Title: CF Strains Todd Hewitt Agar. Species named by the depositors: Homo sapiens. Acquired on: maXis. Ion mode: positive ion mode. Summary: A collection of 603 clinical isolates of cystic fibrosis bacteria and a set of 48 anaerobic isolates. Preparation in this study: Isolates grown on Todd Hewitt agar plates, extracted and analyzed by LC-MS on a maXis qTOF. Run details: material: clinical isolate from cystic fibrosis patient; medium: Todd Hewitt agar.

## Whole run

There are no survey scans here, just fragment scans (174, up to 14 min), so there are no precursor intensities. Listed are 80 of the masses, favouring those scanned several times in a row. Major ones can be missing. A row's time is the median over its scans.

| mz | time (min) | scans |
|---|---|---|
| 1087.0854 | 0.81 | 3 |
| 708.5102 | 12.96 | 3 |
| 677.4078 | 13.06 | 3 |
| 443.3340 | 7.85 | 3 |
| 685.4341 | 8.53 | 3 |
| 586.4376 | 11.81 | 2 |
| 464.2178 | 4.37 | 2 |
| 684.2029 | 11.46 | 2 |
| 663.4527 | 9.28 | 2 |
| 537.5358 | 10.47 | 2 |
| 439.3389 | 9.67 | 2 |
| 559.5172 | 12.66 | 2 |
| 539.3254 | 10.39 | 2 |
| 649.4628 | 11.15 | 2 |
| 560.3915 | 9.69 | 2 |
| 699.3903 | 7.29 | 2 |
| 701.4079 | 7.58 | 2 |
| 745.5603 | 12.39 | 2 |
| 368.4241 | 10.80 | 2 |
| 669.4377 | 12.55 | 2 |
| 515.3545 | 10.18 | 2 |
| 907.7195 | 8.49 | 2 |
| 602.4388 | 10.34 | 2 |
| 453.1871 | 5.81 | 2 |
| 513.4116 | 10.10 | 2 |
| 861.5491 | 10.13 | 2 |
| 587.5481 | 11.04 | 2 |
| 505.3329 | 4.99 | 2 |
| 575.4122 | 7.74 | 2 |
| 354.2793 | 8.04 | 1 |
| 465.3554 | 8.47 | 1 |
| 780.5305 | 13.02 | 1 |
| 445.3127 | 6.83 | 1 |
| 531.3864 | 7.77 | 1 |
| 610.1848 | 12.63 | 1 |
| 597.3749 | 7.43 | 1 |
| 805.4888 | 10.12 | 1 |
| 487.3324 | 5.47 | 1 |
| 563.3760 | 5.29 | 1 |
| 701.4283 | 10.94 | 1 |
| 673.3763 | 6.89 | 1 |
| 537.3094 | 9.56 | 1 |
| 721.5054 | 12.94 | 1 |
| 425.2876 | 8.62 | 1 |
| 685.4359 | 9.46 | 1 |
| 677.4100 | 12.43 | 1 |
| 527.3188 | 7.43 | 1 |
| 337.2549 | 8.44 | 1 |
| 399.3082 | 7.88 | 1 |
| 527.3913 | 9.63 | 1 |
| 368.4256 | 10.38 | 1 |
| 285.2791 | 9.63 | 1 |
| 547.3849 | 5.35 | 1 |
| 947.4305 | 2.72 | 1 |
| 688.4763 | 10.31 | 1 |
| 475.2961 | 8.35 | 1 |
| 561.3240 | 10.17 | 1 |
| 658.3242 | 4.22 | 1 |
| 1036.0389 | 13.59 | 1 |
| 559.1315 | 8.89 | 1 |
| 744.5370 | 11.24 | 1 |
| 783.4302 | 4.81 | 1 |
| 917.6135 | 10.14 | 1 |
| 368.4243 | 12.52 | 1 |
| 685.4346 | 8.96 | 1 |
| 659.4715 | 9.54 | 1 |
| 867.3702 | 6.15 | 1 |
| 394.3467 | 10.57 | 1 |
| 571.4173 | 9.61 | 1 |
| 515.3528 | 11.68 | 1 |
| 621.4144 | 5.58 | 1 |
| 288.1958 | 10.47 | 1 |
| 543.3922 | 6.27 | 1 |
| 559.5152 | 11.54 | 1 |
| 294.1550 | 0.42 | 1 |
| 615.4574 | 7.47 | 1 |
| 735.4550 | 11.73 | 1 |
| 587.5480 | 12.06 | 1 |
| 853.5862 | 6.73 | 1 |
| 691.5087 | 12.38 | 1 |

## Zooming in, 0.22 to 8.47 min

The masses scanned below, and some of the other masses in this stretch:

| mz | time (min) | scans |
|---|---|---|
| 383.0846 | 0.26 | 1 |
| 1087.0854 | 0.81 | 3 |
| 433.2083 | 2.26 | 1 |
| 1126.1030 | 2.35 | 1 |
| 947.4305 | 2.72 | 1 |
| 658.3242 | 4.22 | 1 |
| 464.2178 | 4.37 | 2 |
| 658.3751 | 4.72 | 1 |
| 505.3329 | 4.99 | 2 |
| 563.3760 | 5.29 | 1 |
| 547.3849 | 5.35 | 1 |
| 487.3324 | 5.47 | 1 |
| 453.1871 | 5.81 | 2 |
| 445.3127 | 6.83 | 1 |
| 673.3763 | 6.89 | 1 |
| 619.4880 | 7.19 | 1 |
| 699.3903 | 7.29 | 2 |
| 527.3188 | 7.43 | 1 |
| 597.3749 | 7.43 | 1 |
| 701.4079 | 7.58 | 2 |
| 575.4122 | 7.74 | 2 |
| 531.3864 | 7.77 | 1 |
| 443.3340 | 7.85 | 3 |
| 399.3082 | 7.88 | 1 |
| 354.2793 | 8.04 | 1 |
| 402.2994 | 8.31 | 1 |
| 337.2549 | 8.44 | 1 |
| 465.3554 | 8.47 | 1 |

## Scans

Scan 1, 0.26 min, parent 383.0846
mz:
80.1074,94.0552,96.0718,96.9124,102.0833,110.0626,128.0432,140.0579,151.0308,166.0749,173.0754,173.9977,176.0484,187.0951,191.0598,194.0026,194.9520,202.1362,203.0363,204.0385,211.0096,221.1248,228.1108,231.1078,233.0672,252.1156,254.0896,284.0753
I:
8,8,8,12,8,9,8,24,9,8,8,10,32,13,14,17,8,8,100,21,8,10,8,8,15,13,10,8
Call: Candidate ion formulas, none certain: C12H20N2O10P+ 0.14.

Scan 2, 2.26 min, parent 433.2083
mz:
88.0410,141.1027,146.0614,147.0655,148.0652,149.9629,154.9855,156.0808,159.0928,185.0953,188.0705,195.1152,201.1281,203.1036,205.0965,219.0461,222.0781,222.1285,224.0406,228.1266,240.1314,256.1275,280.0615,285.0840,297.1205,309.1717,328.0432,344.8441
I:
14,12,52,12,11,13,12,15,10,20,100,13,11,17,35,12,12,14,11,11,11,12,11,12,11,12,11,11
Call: Ion C21H29N4O6+, likely [M+H]+ of C21H28N4O6; structure open. A better scan would help confirm this.
Ranked candidates for C21H28N4O6 [M+H]+:
CC(C)C(NC(=O)C(N)CCC(=O)NC(Cc1c[nH]c2ccccc12)C(=O)O)C(=O)O (in silico): 0.04
CC(C)C(NC(=O)C(N)CCC(=O)O)C(=O)NC(Cc1c[nH]c2ccccc12)C(=O)O: 0.04
CC(C)(C)OC(=O)NC(CCC(=O)NC(Cc1c[nH]c2ccccc12)C(=O)O)C(N)=O: 0.03
other: 0.89
Peak formulas, by exact mass:
141.1027 C7H13N2O+
156.0808 C11H10N+
185.0953 C13H13O+
188.0705 C11H10NO2+
195.1152 C15H15+
201.1281 C14H17O+
203.1036 C8H15N2O4+
205.0965 C11H13N2O2+
222.1285 C16H16N+
256.1275 C11H18N3O4+

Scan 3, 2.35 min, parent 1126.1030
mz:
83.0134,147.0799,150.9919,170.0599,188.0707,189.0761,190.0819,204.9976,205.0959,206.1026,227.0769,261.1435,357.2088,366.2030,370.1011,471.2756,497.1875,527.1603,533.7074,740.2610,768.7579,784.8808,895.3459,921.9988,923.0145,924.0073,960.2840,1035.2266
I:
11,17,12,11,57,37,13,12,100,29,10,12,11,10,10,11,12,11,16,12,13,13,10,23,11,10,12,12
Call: Mass differences fit C8H13NO5 to 923.0145. Low-mass fragments fit 83.0134 C4H3O2+.

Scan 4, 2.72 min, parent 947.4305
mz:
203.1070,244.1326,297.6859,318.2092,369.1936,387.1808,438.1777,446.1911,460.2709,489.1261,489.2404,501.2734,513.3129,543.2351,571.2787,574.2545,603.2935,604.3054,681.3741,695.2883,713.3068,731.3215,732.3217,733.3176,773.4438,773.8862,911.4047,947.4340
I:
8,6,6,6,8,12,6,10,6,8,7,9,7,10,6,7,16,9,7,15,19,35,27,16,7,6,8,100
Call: Mass differences fit 2 H2O to 911.4047.

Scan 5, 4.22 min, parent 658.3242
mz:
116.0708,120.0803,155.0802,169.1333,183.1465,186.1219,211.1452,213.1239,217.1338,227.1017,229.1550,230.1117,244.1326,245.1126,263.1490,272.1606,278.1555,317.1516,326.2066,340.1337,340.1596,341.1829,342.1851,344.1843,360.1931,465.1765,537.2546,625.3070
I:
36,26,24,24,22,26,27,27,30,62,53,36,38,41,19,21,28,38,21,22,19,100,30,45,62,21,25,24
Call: Low-mass fragments fit 120.0803 C8H10N+, 116.0708 C5H10NO2+.

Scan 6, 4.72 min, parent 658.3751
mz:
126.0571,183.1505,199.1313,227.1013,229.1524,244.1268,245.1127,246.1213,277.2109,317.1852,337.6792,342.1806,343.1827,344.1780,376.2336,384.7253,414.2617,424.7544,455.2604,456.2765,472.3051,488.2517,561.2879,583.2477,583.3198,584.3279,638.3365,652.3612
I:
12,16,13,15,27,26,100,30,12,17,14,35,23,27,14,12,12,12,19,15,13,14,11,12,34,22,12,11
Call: No confident match or formula.

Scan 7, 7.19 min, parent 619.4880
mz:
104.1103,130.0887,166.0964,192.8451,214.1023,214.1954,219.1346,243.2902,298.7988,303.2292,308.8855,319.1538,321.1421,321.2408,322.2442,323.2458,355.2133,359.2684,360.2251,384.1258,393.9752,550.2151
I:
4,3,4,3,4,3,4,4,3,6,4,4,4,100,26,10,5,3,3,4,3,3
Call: Best ion formula, uncertain: C36H68NaO6+. A better scan would help confirm this.

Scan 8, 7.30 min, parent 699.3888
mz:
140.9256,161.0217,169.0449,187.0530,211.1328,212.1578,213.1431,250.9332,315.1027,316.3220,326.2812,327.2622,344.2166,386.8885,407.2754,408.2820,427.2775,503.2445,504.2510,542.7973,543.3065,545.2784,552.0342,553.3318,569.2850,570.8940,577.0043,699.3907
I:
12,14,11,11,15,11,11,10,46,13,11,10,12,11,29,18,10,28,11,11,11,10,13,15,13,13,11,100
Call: Ion C34H60NaO13+, likely [M+Na]+ of C34H60O13; structure open. Likely class: Fatty Acyls. A better scan would help confirm this.
Ranked candidates for C34H60O13 [M+Na]+:
CCCCCCCC=CC(CC(=O)O)OC(=O)CC(CCCCCCC)OC1OC(C)C(O)C(O)C1OC1OC(C)C(O)C(O)C1O (in silico): 0.11
other: 0.89
Peak formulas, by exact mass:
211.1328 C12H19O3+
327.2622 C21H36NaO+
427.2775 C25H40NaO4+
553.3318 C28H50NaO9+
699.3907 precursor

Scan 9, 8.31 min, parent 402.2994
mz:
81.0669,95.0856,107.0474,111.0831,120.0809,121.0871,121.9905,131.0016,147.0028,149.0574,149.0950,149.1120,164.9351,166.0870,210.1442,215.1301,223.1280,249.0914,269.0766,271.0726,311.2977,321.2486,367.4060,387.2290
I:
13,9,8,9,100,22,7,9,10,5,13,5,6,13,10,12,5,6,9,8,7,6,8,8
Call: Tentatively the lipid FA 16:1 amide of phenylalanine (C25H39NO3, [M+H]+).
Peak formulas, by exact mass:
95.0856 C7H11+
120.0809 C8H10N+
149.0950 C10H13O+
166.0870 C9H12NO2+

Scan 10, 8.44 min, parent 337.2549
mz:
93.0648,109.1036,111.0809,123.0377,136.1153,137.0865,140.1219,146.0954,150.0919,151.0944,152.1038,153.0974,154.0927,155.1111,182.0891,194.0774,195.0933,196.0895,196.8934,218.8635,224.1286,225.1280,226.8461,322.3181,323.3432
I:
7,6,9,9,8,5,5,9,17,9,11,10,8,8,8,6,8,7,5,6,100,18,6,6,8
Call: Low-mass fragments fit 111.0809 C7H11O+.

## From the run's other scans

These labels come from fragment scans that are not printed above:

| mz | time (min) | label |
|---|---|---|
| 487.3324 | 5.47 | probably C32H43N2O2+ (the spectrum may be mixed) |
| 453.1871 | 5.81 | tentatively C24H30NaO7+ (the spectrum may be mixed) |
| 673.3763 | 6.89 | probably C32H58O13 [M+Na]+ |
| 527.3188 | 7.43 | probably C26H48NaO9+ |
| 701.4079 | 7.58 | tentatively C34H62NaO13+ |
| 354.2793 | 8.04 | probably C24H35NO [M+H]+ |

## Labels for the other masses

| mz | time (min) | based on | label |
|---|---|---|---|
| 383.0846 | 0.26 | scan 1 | unknown |
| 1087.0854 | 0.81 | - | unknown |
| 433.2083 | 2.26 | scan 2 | probably C21H28N4O6 [M+H]+ |
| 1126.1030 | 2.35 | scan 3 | unknown |
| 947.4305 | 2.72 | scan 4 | unknown |
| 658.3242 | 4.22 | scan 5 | unknown |
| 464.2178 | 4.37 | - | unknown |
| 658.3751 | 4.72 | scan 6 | unknown |
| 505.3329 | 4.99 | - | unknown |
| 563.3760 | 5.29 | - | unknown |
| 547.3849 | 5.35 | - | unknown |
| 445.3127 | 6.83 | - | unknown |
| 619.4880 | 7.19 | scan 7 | tentatively C36H68NaO6+ |
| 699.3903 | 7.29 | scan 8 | probably C34H60O13 [M+Na]+ |
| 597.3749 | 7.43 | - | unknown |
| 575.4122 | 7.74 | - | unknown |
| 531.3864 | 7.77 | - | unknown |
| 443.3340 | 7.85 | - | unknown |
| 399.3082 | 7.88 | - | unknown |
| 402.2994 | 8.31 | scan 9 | tentatively FA 16:1 amide of phenylalanine, C25H39NO3 [M+H]+ |
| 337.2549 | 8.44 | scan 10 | unknown |
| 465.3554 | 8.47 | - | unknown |